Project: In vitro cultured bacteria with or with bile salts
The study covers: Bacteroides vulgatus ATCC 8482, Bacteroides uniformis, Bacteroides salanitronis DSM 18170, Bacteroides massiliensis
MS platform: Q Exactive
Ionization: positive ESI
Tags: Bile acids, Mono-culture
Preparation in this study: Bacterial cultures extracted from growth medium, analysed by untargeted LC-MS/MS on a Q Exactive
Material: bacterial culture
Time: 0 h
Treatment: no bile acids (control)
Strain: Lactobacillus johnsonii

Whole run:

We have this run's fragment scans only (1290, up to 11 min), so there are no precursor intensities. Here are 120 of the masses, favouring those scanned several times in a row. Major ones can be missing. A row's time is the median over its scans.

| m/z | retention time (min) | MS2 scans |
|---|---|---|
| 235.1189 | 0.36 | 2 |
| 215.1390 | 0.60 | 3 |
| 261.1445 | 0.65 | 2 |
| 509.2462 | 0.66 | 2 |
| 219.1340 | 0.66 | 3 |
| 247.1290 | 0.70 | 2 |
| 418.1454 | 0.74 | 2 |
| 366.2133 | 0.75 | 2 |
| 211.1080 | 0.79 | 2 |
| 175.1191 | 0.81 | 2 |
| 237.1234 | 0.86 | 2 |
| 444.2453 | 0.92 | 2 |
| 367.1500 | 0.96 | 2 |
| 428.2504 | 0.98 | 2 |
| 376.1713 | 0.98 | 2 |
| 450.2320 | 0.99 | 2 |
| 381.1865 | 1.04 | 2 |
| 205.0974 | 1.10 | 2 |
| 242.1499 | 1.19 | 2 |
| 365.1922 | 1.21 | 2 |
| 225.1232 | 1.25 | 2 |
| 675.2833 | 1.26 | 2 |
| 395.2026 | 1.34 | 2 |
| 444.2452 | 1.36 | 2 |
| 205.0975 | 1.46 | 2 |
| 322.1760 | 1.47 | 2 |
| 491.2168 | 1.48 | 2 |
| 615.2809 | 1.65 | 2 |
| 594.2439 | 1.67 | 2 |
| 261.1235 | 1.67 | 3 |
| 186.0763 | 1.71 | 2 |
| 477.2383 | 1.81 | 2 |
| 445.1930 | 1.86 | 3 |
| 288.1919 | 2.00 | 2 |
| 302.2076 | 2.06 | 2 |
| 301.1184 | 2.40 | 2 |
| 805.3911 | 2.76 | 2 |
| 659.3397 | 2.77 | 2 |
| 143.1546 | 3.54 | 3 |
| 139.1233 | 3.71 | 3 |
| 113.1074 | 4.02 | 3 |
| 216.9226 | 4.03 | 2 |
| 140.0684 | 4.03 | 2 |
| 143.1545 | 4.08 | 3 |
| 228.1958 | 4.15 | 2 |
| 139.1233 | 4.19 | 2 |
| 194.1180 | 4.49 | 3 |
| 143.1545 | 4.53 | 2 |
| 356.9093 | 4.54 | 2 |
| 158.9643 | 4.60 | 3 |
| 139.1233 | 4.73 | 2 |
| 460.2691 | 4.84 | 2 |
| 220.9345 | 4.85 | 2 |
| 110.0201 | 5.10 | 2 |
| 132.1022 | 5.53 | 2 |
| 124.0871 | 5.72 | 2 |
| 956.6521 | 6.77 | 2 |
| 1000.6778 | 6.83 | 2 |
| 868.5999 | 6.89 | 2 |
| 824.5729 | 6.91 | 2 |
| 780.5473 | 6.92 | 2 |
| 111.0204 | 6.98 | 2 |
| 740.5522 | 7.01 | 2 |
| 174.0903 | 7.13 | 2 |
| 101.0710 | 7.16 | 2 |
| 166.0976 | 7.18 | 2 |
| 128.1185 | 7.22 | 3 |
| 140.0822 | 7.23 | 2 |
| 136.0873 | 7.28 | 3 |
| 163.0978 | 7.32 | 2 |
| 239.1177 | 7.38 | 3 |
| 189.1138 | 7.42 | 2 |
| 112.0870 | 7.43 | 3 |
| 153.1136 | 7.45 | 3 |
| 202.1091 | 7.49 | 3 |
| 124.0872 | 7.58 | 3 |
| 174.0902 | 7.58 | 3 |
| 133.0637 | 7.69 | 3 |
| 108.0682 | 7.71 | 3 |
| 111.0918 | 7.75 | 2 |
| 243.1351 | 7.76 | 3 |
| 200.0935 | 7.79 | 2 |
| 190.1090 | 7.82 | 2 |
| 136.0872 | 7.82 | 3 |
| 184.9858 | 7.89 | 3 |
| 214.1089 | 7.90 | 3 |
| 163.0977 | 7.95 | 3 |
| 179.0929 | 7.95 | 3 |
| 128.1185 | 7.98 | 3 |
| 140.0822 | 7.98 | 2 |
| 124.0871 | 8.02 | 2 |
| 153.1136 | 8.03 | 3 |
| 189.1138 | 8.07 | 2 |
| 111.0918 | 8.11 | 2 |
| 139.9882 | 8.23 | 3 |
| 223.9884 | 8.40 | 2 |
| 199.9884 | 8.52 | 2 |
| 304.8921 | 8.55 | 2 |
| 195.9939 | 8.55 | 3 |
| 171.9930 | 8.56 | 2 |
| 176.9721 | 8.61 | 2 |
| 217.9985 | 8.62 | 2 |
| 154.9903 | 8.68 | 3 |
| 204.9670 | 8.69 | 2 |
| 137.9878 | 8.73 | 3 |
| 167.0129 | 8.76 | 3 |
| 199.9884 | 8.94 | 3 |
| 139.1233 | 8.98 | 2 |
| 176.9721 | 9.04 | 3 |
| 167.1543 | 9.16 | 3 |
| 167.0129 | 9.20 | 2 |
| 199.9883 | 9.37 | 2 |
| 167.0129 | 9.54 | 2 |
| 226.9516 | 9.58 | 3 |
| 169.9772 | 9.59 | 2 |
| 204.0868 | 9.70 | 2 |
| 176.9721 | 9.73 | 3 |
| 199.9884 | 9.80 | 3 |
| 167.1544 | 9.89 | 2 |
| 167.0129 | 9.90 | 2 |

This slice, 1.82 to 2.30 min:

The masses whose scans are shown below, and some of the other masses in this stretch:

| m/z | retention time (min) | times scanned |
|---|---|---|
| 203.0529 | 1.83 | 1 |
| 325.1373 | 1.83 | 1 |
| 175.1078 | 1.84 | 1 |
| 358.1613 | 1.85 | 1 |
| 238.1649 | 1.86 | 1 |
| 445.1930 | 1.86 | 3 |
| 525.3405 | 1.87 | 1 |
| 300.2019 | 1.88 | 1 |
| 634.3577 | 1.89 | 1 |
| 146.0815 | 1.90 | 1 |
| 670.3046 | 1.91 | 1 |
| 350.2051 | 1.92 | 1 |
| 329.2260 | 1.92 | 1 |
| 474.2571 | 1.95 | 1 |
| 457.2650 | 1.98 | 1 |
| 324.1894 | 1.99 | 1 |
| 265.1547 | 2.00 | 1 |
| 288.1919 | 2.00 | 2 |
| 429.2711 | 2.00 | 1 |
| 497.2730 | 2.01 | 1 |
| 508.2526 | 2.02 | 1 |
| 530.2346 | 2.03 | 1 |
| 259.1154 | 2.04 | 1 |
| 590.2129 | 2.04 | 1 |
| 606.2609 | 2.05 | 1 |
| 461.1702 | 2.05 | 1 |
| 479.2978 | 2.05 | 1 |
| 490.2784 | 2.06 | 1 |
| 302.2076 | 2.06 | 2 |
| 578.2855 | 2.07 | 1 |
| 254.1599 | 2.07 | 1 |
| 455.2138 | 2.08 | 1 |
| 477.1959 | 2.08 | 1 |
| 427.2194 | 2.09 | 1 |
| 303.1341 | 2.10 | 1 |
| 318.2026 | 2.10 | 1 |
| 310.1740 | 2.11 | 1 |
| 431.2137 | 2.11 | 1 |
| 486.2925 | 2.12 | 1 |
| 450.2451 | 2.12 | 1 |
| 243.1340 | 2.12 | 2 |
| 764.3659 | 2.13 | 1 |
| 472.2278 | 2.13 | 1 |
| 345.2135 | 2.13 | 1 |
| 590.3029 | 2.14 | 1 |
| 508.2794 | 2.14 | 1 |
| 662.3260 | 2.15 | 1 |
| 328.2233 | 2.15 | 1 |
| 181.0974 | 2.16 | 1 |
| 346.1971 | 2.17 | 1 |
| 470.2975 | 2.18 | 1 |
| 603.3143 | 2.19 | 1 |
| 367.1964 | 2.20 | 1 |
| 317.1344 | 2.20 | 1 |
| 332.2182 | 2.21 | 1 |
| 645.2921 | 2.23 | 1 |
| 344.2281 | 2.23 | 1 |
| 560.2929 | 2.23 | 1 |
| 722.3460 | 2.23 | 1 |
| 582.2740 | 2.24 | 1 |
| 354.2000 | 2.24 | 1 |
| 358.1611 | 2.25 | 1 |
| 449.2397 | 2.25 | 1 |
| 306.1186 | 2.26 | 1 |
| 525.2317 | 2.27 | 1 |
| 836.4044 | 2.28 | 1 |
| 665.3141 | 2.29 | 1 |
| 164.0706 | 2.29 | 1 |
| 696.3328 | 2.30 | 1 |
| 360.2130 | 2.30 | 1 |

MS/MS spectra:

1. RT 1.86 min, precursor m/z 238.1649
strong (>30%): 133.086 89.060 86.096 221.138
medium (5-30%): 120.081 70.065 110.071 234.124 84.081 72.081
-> The ion is C10H24NO5+. Class: Organooxygen compounds.
Annotated peaks:
- 89.060 C4H9O2+
- 133.086 C6H13O3+
- 221.138 C10H21O5+

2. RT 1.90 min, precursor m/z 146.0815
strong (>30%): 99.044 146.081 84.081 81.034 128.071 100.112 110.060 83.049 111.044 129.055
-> Best ion formula, uncertain: C6H12NO3+.
Annotated peaks:
- 81.034 C5H5O+
- 83.049 C5H7O+
- 84.081 C5H10N+
- 99.044 C5H7O2+
- 110.060 C6H8NO+
- 111.044 C6H7O2+
- 128.071 C6H10NO2+
- 129.055 C6H9O3+
- 146.081 precursor

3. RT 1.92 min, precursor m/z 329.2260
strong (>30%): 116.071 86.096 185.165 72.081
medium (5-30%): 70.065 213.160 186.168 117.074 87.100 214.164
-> Best ion formula, uncertain: C16H30N3O4+. The selected precursor is its M+1 isotope peak.

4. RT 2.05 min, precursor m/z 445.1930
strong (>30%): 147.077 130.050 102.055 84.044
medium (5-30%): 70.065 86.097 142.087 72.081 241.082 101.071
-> Probably not a sample metabolite as such: magnesium adduct ion, MgC16H36NO9Cl+.

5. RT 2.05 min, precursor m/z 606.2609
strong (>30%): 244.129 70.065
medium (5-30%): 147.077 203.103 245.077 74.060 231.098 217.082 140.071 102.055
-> C24H40N5O13+; most likely C24H39N5O13 as [M+H]+. No structure assigned. A better scan would help confirm this.
Annotated peaks:
- 70.065 C4H8N+
- 74.060 C3H8NO+
- 102.055 C4H8NO2+
- 140.071 C7H10NO2+
- 147.077 C5H11N2O3+
- 203.103 C8H15N2O4+
- 217.082 C8H13N2O5+
- 231.098 C9H15N2O5+
- 244.129 C10H18N3O4+
- 245.077 C9H13N2O6+

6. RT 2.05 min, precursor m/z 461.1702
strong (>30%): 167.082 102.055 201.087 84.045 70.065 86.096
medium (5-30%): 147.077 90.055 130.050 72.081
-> C18H29N4O8S+; most likely C18H28N4O8S as [M+H]+. No structure assigned.
Structure candidates for C18H28N4O8S [M+H]+, most likely first:
- CSCCC(NC(=O)C1CCC(=O)N1)C(=O)NC(CCC(=O)O)C(=O)NC(C)C(=O)O (in silico), p=0.13
- none of these, p=0.87
Annotated peaks:
- 70.065 C4H8N+
- 72.081 C4H10N+
- 84.045 C4H6NO+
- 86.096 C5H12N+
- 90.055 C3H8NO2+
- 102.055 C4H8NO2+
- 130.050 C5H8NO3+
- 147.077 C5H11N2O3+
- 167.082 C8H11N2O2+
- 201.087 C8H13N2O4+

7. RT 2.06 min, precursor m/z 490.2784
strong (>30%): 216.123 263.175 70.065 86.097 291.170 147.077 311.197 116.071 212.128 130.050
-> Low-mass fragments fit 147.077 C5H11N2O3+, 130.050 C5H8NO3+, 116.071 C5H10NO2+, 86.097 C5H12N+, 70.065 C4H8N+. No confident formula. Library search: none.

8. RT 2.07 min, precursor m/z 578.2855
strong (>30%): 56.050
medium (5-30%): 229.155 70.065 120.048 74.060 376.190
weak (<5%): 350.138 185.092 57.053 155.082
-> C24H44N5O9S+; most likely C24H43N5O9S as [M+H]+. No structure assigned.
Structure candidates for C24H43N5O9S [M+H]+, most likely first:
- CC(C)CC(NC(=O)C1CCCN1C(=O)C(CCS(C)=O)NC(=O)C(NC(=O)C(N)C(C)O)C(C)O)C(=O)O (in silico), p=0.10
- CCC(C)C(NC(=O)C1CCCN1C(=O)C(CCS(C)=O)NC(=O)C(NC(=O)C(N)C(C)O)C(C)O)C(=O)O (in silico), p=0.03
- none of these, p=0.87
Annotated peaks:
- 56.050 C3H6N+
- 70.065 C4H8N+
- 74.060 C3H8NO+
- 120.048 C4H10NOS+
- 229.155 C11H21N2O3+
- 350.138 C13H24N3O6S+
- 376.190 C16H30N3O5S+

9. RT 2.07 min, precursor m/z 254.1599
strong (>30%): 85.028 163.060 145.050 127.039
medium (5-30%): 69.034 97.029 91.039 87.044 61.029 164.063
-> C10H24NO6+; most likely C10H20O6 as [M+NH4]+. No structure assigned. Some main peaks are unassigned, so the spectrum may be mixed.

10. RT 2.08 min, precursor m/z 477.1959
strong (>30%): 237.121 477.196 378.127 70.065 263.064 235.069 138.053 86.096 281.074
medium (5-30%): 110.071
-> The ion is C20H30N4NaO8+. Possibly formed in the source.
Annotated peaks:
- 70.065 C4H8N+
- 86.096 C5H12N+
- 110.071 C5H8N3+
- 138.053 C5H9NNaO2+
- 235.069 C9H12N2NaO4+
- 237.121 C10H18N2NaO3+
- 263.064 C10H12N2NaO5+
- 281.074 C10H14N2NaO6+
- 378.127 C15H21N3NaO7+
- 477.196 precursor

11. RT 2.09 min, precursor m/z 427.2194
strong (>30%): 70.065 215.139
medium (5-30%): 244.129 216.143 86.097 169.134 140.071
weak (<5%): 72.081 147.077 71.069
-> C19H31N4O7+; most likely C19H30N4O7 as [M+H]+. No structure assigned.
Annotated peaks:
- 70.065 C4H8N+
- 72.081 C4H10N+
- 86.097 C5H12N+
- 140.071 C7H10NO2+
- 147.077 C5H11N2O3+
- 169.134 C9H17N2O+
- 215.139 C10H19N2O3+
- 244.129 C10H18N3O4+

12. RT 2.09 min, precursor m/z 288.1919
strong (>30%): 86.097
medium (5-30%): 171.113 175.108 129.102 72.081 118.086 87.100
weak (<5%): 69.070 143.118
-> Tentatively Ile-Gly-Val, CCC(C)C(N)C(=O)NCC(=O)NC(C(=O)O)C(C)C or a related isomer (C13H25N3O4, [M+H]+).
Annotated peaks:
- 69.070 C5H9+
- 72.081 C4H10N+
- 86.097 C5H12N+
- 118.086 C5H12NO2+
- 129.102 C6H13N2O+
- 143.118 C7H15N2O+
- 171.113 C8H15N2O2+
- 175.108 C7H15N2O3+

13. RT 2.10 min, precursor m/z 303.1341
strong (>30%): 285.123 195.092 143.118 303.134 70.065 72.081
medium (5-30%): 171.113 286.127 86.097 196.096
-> Tentatively Aspergillspin B, OCC(O)C(O)CC(O)c1nccc2c1[nH]c1ccccc12 (C16H18N2O4, [M+H]+).
Structure candidates for C16H18N2O4 [M+H]+, most likely first:
- Aspergillspin B, OCC(O)C(O)CC(O)c1nccc2c1[nH]c1ccccc12, p=0.53
- none of these, p=0.47
Annotated peaks:
- 70.065 C4H8N+
- 72.081 C4H10N+
- 86.097 C5H12N+
- 171.113 C8H15N2O2+
- 195.092 C13H11N2+
- 285.123 C16H17N2O3+
- 303.134 precursor

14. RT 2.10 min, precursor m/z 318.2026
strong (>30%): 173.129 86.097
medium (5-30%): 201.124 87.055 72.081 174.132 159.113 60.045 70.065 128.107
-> C14H28N3O5+; most likely C14H27N3O5 as [M+H]+. No structure assigned. Class: Carboxylic acids and derivatives.
Structure candidates for C14H27N3O5 [M+H]+, most likely first:
- Ser-Ile-Val, CCC(C)C(NC(=O)C(N)CO)C(=O)NC(C(=O)O)C(C)C, p=0.35
- Ser-Leu-Val, CC(C)CC(NC(=O)C(N)CO)C(=O)NC(C(=O)O)C(C)C, p=0.11
- none of these, p=0.54
Annotated peaks:
- 60.045 C2H6NO+
- 70.065 C4H8N+
- 72.081 C4H10N+
- 86.097 C5H12N+
- 87.055 C3H7N2O+
- 128.107 C7H14NO+
- 159.113 C7H15N2O2+
- 173.129 C8H17N2O2+
- 201.124 C9H17N2O3+

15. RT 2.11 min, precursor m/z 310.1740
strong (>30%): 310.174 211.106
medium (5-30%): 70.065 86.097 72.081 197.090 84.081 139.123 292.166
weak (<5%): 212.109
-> C13H25N3NaO4+; most likely C13H25N3O4 as [M+Na]+. No structure assigned.
Structure candidates for C13H25N3O4 [M+Na]+, most likely first:
- Ile-Gly-Val, CCC(C)C(N)C(=O)NCC(=O)NC(C(=O)O)C(C)C, p=0.34
- none of these, p=0.66
Annotated peaks:
- 70.065 C4H8N+
- 72.081 C4H10N+
- 84.081 C5H10N+
- 86.097 C5H12N+
- 139.123 C8H15N2+
- 197.090 C7H14N2NaO3+
- 211.106 C8H16N2NaO3+
- 310.174 precursor

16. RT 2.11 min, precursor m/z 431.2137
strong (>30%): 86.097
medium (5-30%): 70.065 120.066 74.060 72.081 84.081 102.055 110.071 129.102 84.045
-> Best ion formula, uncertain: C18H31N4O8+.
Annotated peaks:
- 70.065 C4H8N+
- 72.081 C4H10N+
- 74.060 C3H8NO+
- 84.045 C4H6NO+
- 84.081 C5H10N+
- 86.097 C5H12N+
- 102.055 C4H8NO2+
- 110.071 C5H8N3+
- 120.066 C4H10NO3+
- 129.102 C6H13N2O+

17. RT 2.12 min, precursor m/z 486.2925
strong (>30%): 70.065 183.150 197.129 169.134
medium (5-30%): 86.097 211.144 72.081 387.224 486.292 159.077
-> C22H40N5O7+; most likely C22H39N5O7 as [M+H]+. No structure assigned.
Structure candidates for C22H39N5O7 [M+H]+, most likely first:
- CC(C)CC(NC(=O)C1CCCN1C(=O)C(N)C(C)C)C(=O)NCC(=O)NC(C(=O)O)C(C)O (in silico), p=0.12
- none of these, p=0.88
Annotated peaks:
- 70.065 C4H8N+
- 72.081 C4H10N+
- 86.097 C5H12N+
- 159.077 C6H11N2O3+
- 169.134 C9H17N2O+
- 183.150 C10H19N2O+
- 197.129 C10H17N2O2+
- 211.144 C11H19N2O2+
- 387.224 C17H31N4O6+
- 486.292 precursor

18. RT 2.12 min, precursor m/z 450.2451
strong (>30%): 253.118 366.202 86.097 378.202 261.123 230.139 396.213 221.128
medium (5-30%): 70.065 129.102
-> Probably not a sample metabolite as such: magnesium adduct ion, MgC18H39N4O5Cl+.

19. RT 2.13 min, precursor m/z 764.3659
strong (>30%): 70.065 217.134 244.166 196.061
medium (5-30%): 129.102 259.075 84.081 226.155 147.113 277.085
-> C35H54N7O10S+; most likely C35H53N7O10S as [M+H]+. No structure assigned. Class: Polypeptides.
Structure candidates for C35H53N7O10S [M+H]+, most likely first:
- CS(=O)CCC(NC(=O)C(N)CCC(=O)O)C(=O)N1CCCC1C(=O)NC(Cc1ccccc1)C(=O)N1CCCC1C(=O)NC(CCCCN)C(=O)O (in silico), p=0.10
- none of these, p=0.90
Annotated peaks:
- 70.065 C4H8N+
- 84.081 C5H10N+
- 129.102 C6H13N2O+
- 147.113 C6H15N2O2+
- 217.134 C13H17N2O+
- 226.155 C11H20N3O2+
- 244.166 C11H22N3O3+
- 277.085 C10H17N2O5S+

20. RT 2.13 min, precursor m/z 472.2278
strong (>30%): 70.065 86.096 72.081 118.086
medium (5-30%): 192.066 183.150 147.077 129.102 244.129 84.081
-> Low-mass fragments fit 147.077 C5H11N2O3+, 129.102 C6H13N2O+, 118.086 C5H12NO2+, 86.096 C5H12N+, 84.081 C5H10N+, 72.081 C4H10N+, 70.065 C4H8N+. No confident formula. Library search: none.

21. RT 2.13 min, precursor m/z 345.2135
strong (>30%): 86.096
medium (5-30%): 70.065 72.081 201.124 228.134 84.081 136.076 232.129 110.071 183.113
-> C15H29N4O5+; most likely C15H28N4O5 as [M+H]+. No structure assigned.
Structure candidates for C15H28N4O5 [M+H]+, most likely first:
- Val-Asn-Ile, CCC(C)C(NC(=O)C(CC(N)=O)NC(=O)C(N)C(C)C)C(=O)O, p=0.19
- Val-Asn-Leu, CC(C)CC(NC(=O)C(CC(N)=O)NC(=O)C(N)C(C)C)C(=O)O, p=0.05
- none of these, p=0.76
Annotated peaks:
- 70.065 C4H8N+
- 72.081 C4H10N+
- 84.081 C5H10N+
- 86.096 C5H12N+
- 110.071 C5H8N3+
- 136.076 C8H10NO+
- 183.113 C9H15N2O2+
- 201.124 C9H17N2O3+
- 228.134 C10H18N3O3+
- 232.129 C9H18N3O4+

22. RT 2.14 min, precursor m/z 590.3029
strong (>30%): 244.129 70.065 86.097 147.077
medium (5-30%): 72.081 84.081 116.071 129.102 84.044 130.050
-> C25H44N5O11+; most likely C25H43N5O11 as [M+H]+. No structure assigned.
Annotated peaks:
- 70.065 C4H8N+
- 72.081 C4H10N+
- 84.044 C4H6NO+
- 84.081 C5H10N+
- 86.097 C5H12N+
- 116.071 C5H10NO2+
- 129.102 C6H13N2O+
- 130.050 C5H8NO3+
- 147.077 C5H11N2O3+
- 244.129 C10H18N3O4+

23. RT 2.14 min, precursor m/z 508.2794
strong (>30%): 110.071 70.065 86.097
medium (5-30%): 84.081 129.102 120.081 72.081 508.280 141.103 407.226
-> Low-mass fragments fit 141.103 C7H13N2O+, 129.102 C6H13N2O+, 120.081 C8H10N+, 110.071 C5H8N3+, 86.097 C5H12N+, 84.081 C5H10N+, 72.081 C4H10N+, 70.065 C4H8N+. No confident formula. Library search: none.

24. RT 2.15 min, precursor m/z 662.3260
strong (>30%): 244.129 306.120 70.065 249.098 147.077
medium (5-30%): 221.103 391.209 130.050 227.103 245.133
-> C29H44N9O9+; most likely C29H43N9O9 as [M+H]+. No structure assigned.
Structure candidates for C29H43N9O9 [M+H]+, most likely first:
- CCC(C)C(NC(=O)CNC(=O)C(Cc1cnc[nH]1)NC(=O)C1CCC(=O)N1)C(=O)N1CCCC1C(=O)NC(CCC(N)=O)C(=O)O (in silico), p=0.08
- CC(C)CC(NC(=O)CNC(=O)C(Cc1cnc[nH]1)NC(=O)C1CCC(=O)N1)C(=O)N1CCCC1C(=O)NC(CCC(N)=O)C(=O)O (in silico), p=0.03
- none of these, p=0.89
Annotated peaks:
- 70.065 C4H8N+
- 130.050 C5H8NO3+
- 147.077 C5H11N2O3+
- 221.103 C10H13N4O2+
- 227.103 C10H15N2O4+
- 244.129 C10H18N3O4+
- 249.098 C11H13N4O3+

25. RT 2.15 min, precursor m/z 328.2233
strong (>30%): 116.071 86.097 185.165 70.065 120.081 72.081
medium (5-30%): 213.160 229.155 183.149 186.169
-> C16H30N3O4+; most likely C16H29N3O4 as [M+H]+. No structure assigned.
Structure candidates for C16H29N3O4 [M+H]+, most likely first:
- Ile-Val-Pro, CCC(C)C(N)C(=O)NC(C(=O)N1CCCC1C(=O)O)C(C)C, p=0.10
- Val-Ile-Pro, CCC(C)C(NC(=O)C(N)C(C)C)C(=O)N1CCCC1C(=O)O, p=0.08
- Leu-Val-Pro, CC(C)CC(N)C(=O)NC(C(=O)N1CCCC1C(=O)O)C(C)C, p=0.06
- Val-Leu-Pro, CC(C)CC(NC(=O)C(N)C(C)C)C(=O)N1CCCC1C(=O)O, p=0.04
- none of these, p=0.72
Annotated peaks:
- 70.065 C4H8N+
- 72.081 C4H10N+
- 86.097 C5H12N+
- 116.071 C5H10NO2+
- 120.081 C8H10N+
- 183.149 C10H19N2O+
- 185.165 C10H21N2O+
- 213.160 C11H21N2O2+
- 229.155 C11H21N2O3+

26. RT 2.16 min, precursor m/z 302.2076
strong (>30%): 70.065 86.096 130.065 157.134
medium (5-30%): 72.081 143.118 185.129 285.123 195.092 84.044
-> C14H28N3O4+; most likely C14H27N3O4 as [M+H]+. No structure assigned.
Annotated peaks:
- 70.065 C4H8N+
- 72.081 C4H10N+
- 84.044 C4H6NO+
- 86.096 C5H12N+
- 130.065 C9H8N+
- 143.118 C7H15N2O+
- 157.134 C8H17N2O+
- 185.129 C9H17N2O2+

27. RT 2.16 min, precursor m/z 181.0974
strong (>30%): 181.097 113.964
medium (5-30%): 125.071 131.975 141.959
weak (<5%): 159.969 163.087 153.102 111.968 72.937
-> The ion is C9H13N2O2+. Possibly formed in the source.

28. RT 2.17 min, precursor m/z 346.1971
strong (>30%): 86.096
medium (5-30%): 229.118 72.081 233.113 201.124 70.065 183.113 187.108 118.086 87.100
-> C15H28N3O6+; most likely C15H27N3O6 as [M+H]+. No structure assigned.
Structure candidates for C15H27N3O6 [M+H]+, most likely first:
- Ile-Asp-Val, CCC(C)C(N)C(=O)NC(CC(=O)O)C(=O)NC(C(=O)O)C(C)C, p=0.48
- Leu-Asp-Val, CC(C)CC(N)C(=O)NC(CC(=O)O)C(=O)NC(C(=O)O)C(C)C, p=0.17
- none of these, p=0.35
Annotated peaks:
- 70.065 C4H8N+
- 72.081 C4H10N+
- 86.096 C5H12N+
- 118.086 C5H12NO2+
- 183.113 C9H15N2O2+
- 187.108 C8H15N2O3+
- 201.124 C9H17N2O3+
- 229.118 C10H17N2O4+
- 233.113 C9H17N2O5+

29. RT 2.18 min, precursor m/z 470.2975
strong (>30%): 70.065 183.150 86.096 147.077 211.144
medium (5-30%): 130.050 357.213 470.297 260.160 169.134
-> C22H40N5O6+; most likely C22H39N5O6 as [M+H]+. No structure assigned.
Annotated peaks:
- 70.065 C4H8N+
- 86.096 C5H12N+
- 130.050 C5H8NO3+
- 147.077 C5H11N2O3+
- 169.134 C9H17N2O+
- 183.150 C10H19N2O+
- 211.144 C11H19N2O2+
- 260.160 C11H22N3O4+
- 357.213 C16H29N4O5+
- 470.297 precursor

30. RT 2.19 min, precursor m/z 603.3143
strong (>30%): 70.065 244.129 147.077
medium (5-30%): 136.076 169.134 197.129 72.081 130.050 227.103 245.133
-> Likely CC(C)C(N)C(=O)N1CCCC1C(=O)NC(Cc1ccc(O)cc1)C(=O)N1CCCC1C(=O)NC(CCC(N)=O)C(=O)O or a close isomer (C29H42N6O8, [M+H]+). Class: Polypeptides.
Annotated peaks:
- 70.065 C4H8N+
- 72.081 C4H10N+
- 130.050 C5H8NO3+
- 136.076 C8H10NO+
- 147.077 C5H11N2O3+
- 169.134 C9H17N2O+
- 197.129 C10H17N2O2+
- 227.103 C10H15N2O4+
- 244.129 C10H18N3O4+

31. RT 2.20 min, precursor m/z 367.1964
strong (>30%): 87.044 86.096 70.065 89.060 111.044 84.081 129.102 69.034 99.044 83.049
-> Comes out with scan 21, and the two masses fit one molecule, C15H28N4O5, as [M+H]+ there and [M+Na]+ here. From this scan alone: Low-mass fragments fit 129.102 C6H13N2O+, 111.044 C6H7O2+, 99.044 C5H7O2+, 89.060 C4H9O2+, 87.044 C4H7O2+, 86.096 C5H12N+, 84.081 C5H10N+, 83.049 C5H7O+, 70.065 C4H8N+, 69.034 C4H5O+. No confident formula. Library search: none.

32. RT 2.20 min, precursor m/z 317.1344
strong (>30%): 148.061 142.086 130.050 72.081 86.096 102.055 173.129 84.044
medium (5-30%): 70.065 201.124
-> C13H21N2O7+; most likely C13H20N2O7 as [M+H]+. No structure assigned. Class: Carboxylic acids and derivatives.
Annotated peaks:
- 70.065 C4H8N+
- 72.081 C4H10N+
- 84.044 C4H6NO+
- 86.096 C5H12N+
- 102.055 C4H8NO2+
- 130.050 C5H8NO3+
- 142.086 C7H12NO2+
- 148.061 C5H10NO4+
- 173.129 C8H17N2O2+
- 201.124 C9H17N2O3+

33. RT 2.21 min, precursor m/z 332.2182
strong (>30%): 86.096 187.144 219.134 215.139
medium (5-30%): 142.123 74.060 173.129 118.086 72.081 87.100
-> Tentatively Ile-Thr-Val, CCC(C)C(N)C(=O)NC(C(=O)NC(C(=O)O)C(C)C)C(C)O or a related isomer (C15H29N3O5, [M+H]+).
Structure candidates for C15H29N3O5 [M+H]+, most likely first:
- Ile-Thr-Val, CCC(C)C(N)C(=O)NC(C(=O)NC(C(=O)O)C(C)C)C(C)O, p=0.41
- Leu-Thr-Val, CC(C)CC(N)C(=O)NC(C(=O)NC(C(=O)O)C(C)C)C(C)O, p=0.07
- none of these, p=0.52
Annotated peaks:
- 72.081 C4H10N+
- 74.060 C3H8NO+
- 86.096 C5H12N+
- 118.086 C5H12NO2+
- 142.123 C8H16NO+
- 173.129 C8H17N2O2+
- 187.144 C9H19N2O2+
- 215.139 C10H19N2O3+
- 219.134 C9H19N2O4+

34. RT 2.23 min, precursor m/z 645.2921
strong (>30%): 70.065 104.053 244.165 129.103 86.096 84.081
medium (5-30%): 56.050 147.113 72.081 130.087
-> Low-mass fragments fit 147.113 C6H15N2O2+, 130.087 C6H12NO2+, 129.103 C6H13N2O+, 86.096 C5H12N+, 84.081 C5H10N+, 72.081 C4H10N+, 70.065 C4H8N+, 56.050 C3H6N+. No confident formula. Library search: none.

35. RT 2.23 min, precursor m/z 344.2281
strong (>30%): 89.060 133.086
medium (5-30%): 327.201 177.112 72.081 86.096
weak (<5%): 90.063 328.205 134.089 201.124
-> Best structure, with high confidence: heptaethylene glycol, OCCOCCOCCOCCOCCOCCOCCO (C14H30O8, [M+NH4]+).
Structure candidates for C14H30O8 [M+NH4]+, most likely first:
- heptaethylene glycol, OCCOCCOCCOCCOCCOCCOCCO, p=0.95
- none of these, p=0.05
Annotated peaks:
- 89.060 C4H9O2+ from *CCOCCO
- 133.086 C6H13O3+ from *CCOCCOCCO
- 177.112 C8H17O4+ from *CCOCCOCCOCCO
- 327.201 C14H31O8+

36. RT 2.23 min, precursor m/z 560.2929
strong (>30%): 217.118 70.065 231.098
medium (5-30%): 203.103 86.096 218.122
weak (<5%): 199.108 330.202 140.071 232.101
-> C24H42N5O10+; most likely C24H41N5O10 as [M+H]+. No structure assigned.
Structure candidates for C24H41N5O10 [M+H]+, most likely first:
- CCC(C)C(NC(=O)C(CCC(=O)O)NC(=O)C(N)C(C)O)C(=O)N1CCCC1C(=O)NC(C(=O)O)C(C)O (in silico), p=0.20
- none of these, p=0.80
Annotated peaks:
- 70.065 C4H8N+
- 86.096 C5H12N+
- 199.108 C9H15N2O3+
- 203.103 C8H15N2O4+
- 217.118 C9H17N2O4+
- 231.098 C9H15N2O5+

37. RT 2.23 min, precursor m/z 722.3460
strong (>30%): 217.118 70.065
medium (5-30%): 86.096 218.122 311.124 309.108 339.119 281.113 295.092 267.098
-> Low-mass fragments fit 86.096 C5H12N+, 70.065 C4H8N+. No confident formula. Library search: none.

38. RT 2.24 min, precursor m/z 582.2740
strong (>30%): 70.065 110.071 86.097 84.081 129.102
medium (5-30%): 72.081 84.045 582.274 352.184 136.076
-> Appears at about the same time as scan 36, and the two masses fit one molecule, C24H41N5O10, as [M+H]+ there and [M+Na]+ here. The ion is then C24H41N5NaO10+.
Annotated peaks:
- 70.065 C4H8N+
- 72.081 C4H10N+
- 84.045 C4H6NO+
- 84.081 C5H10N+
- 86.097 C5H12N+
- 110.071 C5H8N3+
- 129.102 C6H13N2O+
- 136.076 C8H10NO+
- 582.274 precursor

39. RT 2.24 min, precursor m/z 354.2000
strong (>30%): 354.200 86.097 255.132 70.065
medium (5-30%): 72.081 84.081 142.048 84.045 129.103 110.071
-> Appears at about the same time as scan 33, and together they fit one molecule, C15H29N3O5, as [M+H]+ there and [M+Na]+ here. That would make the ion C15H29N3NaO5+.
Annotated peaks:
- 70.065 C4H8N+
- 72.081 C4H10N+
- 84.045 C4H6NO+
- 84.081 C5H10N+
- 86.097 C5H12N+
- 110.071 C5H8N3+
- 129.103 C6H13N2O+
- 142.048 C4H9NNaO3+
- 255.132 C10H20N2NaO4+
- 354.200 precursor

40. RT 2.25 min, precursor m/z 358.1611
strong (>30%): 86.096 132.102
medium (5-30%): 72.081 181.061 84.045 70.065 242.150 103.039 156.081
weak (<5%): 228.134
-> C15H24N3O7+; most likely C15H23N3O7 as [M+H]+. No structure assigned.
Structure candidates for C15H23N3O7 [M+H]+, most likely first:
- CCC(C)C(NC(=O)C(CC(=O)O)NC(=O)C1CCC(=O)N1)C(=O)O (in silico), p=0.14
- none of these, p=0.86
Annotated peaks:
- 70.065 C4H8N+
- 72.081 C4H10N+
- 84.045 C4H6NO+
- 86.096 C5H12N+
- 103.039 C4H7O3+
- 132.102 C6H14NO2+
- 156.081 C11H10N+
- 181.061 C8H9N2O3+
- 228.134 C10H18N3O3+
- 242.150 C11H20N3O3+

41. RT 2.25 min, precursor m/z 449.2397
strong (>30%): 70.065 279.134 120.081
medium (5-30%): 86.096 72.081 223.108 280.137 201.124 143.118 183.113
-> C22H33N4O6+; most likely C22H32N4O6 as [M+H]+. No structure assigned. Class: Polypeptides.
Annotated peaks:
- 70.065 C4H8N+
- 72.081 C4H10N+
- 86.096 C5H12N+
- 120.081 C8H10N+
- 143.118 C7H15N2O+
- 183.113 C9H15N2O2+
- 201.124 C9H17N2O3+
- 223.108 C11H15N2O3+
- 279.134 C14H19N2O4+

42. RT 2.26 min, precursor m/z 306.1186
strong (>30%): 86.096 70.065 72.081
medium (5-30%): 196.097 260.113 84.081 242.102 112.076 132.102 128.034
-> The ion is C12H20NO8+. Class: Carboxylic acids and derivatives.
Annotated peaks:
- 70.065 C4H8N+
- 72.081 C4H10N+
- 84.081 C5H10N+
- 86.096 C5H12N+
- 112.076 C6H10NO+
- 128.034 C5H6NO3+
- 132.102 C6H14NO2+
- 196.097 C10H14NO3+
- 242.102 C11H16NO5+
- 260.113 C11H18NO6+

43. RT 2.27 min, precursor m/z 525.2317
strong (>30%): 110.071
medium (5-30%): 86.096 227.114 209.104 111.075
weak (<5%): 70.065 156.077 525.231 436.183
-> Best ion formula, uncertain: C22H33N6O9+.
Annotated peaks:
- 70.065 C4H8N+
- 86.096 C5H12N+
- 110.071 C5H8N3+
- 209.104 C9H13N4O2+
- 227.114 C9H15N4O3+
- 525.231 precursor

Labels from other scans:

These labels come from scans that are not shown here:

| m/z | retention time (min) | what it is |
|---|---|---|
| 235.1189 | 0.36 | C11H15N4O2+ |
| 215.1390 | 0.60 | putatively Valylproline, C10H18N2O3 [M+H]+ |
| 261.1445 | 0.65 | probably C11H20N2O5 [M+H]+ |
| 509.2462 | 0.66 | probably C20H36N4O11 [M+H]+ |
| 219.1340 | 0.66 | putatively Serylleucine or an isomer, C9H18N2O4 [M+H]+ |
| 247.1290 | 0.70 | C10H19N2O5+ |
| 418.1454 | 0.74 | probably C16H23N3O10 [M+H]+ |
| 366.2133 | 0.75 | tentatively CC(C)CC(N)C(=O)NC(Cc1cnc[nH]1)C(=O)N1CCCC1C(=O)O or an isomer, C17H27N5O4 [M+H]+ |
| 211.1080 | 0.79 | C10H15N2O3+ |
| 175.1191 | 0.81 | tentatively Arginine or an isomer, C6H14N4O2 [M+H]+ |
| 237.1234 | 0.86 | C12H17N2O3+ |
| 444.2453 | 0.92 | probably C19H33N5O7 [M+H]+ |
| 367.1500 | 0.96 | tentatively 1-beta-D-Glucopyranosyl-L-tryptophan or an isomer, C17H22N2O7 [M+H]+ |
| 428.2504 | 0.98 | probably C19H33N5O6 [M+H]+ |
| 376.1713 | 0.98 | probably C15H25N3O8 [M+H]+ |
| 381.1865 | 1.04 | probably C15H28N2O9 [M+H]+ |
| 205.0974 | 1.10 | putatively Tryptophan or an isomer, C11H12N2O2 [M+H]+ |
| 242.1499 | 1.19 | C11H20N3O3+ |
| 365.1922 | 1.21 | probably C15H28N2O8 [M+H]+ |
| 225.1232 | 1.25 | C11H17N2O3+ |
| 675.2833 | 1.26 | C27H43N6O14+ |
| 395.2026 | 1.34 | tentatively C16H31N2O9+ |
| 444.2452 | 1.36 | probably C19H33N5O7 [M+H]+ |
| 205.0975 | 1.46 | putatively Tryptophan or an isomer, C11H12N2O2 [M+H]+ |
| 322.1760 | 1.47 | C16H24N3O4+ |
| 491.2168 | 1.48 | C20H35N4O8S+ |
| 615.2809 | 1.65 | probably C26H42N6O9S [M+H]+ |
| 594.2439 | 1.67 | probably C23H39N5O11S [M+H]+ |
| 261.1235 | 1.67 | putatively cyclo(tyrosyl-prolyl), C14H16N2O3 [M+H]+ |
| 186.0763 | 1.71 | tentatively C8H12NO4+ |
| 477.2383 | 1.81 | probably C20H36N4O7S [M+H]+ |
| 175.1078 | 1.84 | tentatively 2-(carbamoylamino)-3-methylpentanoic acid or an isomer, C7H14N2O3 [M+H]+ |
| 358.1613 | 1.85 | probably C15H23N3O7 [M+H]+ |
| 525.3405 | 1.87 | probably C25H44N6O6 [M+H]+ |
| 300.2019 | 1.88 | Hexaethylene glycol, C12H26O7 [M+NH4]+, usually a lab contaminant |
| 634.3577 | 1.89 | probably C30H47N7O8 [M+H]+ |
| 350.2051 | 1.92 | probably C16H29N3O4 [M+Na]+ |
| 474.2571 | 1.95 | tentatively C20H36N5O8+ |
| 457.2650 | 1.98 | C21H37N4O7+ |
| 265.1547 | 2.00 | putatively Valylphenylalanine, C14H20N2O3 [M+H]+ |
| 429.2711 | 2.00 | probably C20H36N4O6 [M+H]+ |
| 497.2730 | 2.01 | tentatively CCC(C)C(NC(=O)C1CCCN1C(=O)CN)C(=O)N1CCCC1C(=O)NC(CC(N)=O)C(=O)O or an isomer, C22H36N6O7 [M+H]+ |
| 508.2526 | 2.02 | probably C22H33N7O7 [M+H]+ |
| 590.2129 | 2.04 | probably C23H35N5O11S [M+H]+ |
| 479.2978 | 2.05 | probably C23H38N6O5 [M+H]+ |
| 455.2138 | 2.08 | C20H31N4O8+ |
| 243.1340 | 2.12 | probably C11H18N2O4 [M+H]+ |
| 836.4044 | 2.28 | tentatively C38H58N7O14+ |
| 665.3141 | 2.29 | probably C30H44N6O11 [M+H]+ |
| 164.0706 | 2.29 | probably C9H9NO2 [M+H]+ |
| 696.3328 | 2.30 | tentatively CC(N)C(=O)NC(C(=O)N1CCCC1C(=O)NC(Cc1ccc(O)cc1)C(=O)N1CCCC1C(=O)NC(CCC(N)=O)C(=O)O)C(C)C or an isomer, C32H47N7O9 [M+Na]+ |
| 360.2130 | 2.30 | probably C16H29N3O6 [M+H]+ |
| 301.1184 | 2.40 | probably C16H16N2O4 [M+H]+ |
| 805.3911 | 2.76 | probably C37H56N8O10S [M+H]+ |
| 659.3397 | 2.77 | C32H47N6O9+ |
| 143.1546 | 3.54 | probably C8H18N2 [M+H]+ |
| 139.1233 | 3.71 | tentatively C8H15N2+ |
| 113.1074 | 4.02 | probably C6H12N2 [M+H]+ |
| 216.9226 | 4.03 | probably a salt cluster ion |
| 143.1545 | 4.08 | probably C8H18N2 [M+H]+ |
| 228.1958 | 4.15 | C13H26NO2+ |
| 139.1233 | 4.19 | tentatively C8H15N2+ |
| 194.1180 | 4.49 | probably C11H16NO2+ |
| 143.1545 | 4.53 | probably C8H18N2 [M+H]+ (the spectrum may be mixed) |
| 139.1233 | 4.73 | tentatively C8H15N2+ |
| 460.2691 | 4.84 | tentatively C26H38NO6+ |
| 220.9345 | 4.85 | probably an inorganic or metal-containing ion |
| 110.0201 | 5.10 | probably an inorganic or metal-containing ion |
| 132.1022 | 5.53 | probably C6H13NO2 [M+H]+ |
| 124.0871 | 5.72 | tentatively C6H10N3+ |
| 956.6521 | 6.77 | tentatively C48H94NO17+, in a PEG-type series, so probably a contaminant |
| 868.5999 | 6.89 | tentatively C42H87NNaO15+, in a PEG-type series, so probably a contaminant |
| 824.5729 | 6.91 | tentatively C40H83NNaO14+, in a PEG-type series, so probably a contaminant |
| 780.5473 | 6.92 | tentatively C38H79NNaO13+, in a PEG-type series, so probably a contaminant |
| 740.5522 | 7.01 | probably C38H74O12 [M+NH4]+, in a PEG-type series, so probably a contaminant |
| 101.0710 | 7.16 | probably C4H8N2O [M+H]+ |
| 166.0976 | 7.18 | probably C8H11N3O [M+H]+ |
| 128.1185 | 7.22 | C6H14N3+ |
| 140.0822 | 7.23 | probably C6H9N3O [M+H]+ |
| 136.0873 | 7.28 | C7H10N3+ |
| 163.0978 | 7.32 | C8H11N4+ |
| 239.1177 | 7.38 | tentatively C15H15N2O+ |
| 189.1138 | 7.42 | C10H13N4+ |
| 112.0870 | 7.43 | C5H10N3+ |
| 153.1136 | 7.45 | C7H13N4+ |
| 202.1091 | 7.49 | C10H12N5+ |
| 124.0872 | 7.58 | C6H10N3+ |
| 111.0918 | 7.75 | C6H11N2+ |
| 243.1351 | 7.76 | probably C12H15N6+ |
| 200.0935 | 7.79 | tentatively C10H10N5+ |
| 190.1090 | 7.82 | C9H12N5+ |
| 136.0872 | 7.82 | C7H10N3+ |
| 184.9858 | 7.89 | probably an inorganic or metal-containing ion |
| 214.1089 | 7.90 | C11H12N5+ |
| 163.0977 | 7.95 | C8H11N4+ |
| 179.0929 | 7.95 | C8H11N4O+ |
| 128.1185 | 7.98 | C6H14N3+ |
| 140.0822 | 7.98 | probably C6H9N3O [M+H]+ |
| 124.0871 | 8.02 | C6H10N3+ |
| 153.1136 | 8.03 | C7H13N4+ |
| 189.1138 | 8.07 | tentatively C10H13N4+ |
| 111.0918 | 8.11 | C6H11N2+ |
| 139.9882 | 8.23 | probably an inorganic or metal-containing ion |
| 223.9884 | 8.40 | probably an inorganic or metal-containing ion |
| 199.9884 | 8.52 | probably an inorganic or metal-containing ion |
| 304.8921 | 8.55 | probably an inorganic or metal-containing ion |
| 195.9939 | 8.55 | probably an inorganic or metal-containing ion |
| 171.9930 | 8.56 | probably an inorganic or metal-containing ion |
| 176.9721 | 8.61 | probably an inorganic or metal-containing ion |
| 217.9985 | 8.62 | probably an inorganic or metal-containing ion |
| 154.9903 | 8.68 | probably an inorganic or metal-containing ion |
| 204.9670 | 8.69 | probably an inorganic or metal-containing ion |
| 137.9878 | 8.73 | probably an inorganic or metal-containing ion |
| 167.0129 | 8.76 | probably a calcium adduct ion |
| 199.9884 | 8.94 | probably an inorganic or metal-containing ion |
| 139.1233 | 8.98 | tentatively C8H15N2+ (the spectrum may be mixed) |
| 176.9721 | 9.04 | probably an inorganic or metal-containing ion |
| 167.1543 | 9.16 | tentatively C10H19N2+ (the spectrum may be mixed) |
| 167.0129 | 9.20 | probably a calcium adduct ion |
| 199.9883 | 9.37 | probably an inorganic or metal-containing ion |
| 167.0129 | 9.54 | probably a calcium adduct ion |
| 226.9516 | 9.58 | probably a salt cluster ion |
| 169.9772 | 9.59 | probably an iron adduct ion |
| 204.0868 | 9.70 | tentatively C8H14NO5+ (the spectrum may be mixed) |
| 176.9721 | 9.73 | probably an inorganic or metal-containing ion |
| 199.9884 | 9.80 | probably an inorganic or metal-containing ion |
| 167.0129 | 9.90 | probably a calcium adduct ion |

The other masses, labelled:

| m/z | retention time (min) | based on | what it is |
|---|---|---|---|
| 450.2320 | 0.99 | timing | probably [M+Na]+ of the molecule that gives 428.2504 (C19H33N5O6) |
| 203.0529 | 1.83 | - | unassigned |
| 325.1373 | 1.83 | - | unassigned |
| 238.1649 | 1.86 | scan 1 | C10H24NO5+ |
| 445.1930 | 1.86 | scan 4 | probably a magnesium adduct ion |
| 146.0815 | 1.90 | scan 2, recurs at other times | tentatively C6H12NO3+ (perhaps background, or a peak's tail) |
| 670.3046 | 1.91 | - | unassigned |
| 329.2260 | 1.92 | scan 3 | perhaps an isotope peak of C16H30N3O4+ |
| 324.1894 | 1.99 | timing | probably [M+Na]+ of the molecule that gives 302.2076 (C14H27N3O4) |
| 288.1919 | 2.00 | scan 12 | tentatively Ile-Gly-Val or an isomer, C13H25N3O4 [M+H]+ |
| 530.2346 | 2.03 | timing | probably [M+Na]+ of the molecule that gives 508.2526 (C22H33N7O7) |
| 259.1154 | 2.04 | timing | probably [M+Na]+ of the molecule that gives 254.1599 (C10H20O6) |
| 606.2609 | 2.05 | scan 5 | probably C24H39N5O13 [M+H]+ |
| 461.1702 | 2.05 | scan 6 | probably C18H28N4O8S [M+H]+ |
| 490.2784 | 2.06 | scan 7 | unassigned |
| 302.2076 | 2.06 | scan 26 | probably C14H27N3O4 [M+H]+ |
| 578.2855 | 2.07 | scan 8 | probably C24H43N5O9S [M+H]+ |
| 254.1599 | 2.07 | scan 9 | probably C10H20O6 [M+NH4]+ (the spectrum may be mixed) |
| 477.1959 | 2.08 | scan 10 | C20H30N4NaO8+ |
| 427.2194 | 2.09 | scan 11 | probably C19H30N4O7 [M+H]+ |
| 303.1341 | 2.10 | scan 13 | tentatively Aspergillspin B, C16H18N2O4 [M+H]+ |
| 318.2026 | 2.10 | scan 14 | probably C14H27N3O5 [M+H]+ |
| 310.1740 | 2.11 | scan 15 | probably C13H25N3O4 [M+Na]+ |
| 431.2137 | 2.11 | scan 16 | tentatively C18H31N4O8+ |
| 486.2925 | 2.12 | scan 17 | probably C22H39N5O7 [M+H]+ |
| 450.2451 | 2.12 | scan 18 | probably a magnesium adduct ion |
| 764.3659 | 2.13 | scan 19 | probably C35H53N7O10S [M+H]+ |
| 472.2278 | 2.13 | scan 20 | unassigned |
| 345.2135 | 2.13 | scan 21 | probably C15H28N4O5 [M+H]+ |
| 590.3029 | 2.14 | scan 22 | probably C25H43N5O11 [M+H]+ |
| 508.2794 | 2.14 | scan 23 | unassigned |
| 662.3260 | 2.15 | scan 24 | probably C29H43N9O9 [M+H]+ |
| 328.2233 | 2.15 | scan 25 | probably C16H29N3O4 [M+H]+ |
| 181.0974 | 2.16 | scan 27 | probably C9H13N2O2+ |
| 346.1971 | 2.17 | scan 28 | probably C15H27N3O6 [M+H]+ |
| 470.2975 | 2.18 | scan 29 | probably C22H39N5O6 [M+H]+ |
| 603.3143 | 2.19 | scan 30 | likely CC(C)C(N)C(=O)N1CCCC1C(=O)NC(Cc1ccc(O)cc1)C(=O)N1CCCC1C(=O)NC(CCC(N)=O)C(=O)O or an isomer, C29H42N6O8 [M+H]+ |
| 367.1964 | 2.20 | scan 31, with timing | probably [M+Na]+ of the molecule that gives 345.2135 (C15H28N4O5) |
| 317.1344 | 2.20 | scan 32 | probably C13H20N2O7 [M+H]+ |
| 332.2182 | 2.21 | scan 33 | tentatively Ile-Thr-Val or an isomer, C15H29N3O5 [M+H]+ |
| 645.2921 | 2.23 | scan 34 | unassigned |
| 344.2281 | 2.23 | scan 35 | heptaethylene glycol, C14H30O8 [M+NH4]+, usually a lab contaminant |
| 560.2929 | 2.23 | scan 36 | probably C24H41N5O10 [M+H]+ |
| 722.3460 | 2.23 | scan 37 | unassigned |
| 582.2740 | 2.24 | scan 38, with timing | probably [M+Na]+ of the molecule that gives 560.2929 (C24H41N5O10) |
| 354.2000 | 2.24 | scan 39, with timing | probably [M+Na]+ of the molecule that gives 332.2182 (tentatively Ile-Thr-Val or an isomer) |
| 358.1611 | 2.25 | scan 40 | probably C15H23N3O7 [M+H]+ |
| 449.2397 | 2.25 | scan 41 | probably C22H32N4O6 [M+H]+ |
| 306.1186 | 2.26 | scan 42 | C12H20NO8+ |
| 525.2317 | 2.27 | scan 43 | tentatively C22H33N6O9+ |
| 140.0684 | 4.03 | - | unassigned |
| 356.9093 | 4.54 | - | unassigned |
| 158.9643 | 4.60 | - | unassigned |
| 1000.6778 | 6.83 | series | likely an ethoxylated polymer, in a series 44.026 Da apart in neutral mass |
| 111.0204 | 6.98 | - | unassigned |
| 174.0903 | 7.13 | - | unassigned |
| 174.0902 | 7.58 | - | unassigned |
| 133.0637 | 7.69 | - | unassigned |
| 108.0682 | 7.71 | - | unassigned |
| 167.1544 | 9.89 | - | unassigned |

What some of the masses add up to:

- At 0.98 min, 2 masses probably come from one molecule, C19H33N5O6: 428.2504 [M+H]+ and 450.2320 [M+Na]+.
- At 2.02 min, 2 masses probably come from one molecule, C22H33N7O7: 508.2526 [M+H]+ and 530.2346 [M+Na]+.
- At 2.06 min, 2 masses probably come from one molecule, C14H27N3O4: 302.2076 [M+H]+ and 324.1894 [M+Na]+.
- At 2.07 min, 2 masses probably come from one molecule, C10H20O6: 254.1599 [M+NH4]+ and 259.1154 [M+Na]+.
- At 2.13 min, 2 masses probably come from one molecule, C15H28N4O5: 345.2135 [M+H]+ and 367.1964 [M+Na]+.
- At 2.21 min, 2 masses probably come from one molecule, tentatively Ile-Thr-Val or an isomer (C15H29N3O5): 332.2182 [M+H]+ and 354.2000 [M+Na]+.
- At 2.23 min, 2 masses probably come from one molecule, C24H41N5O10: 560.2929 [M+H]+ and 582.2740 [M+Na]+.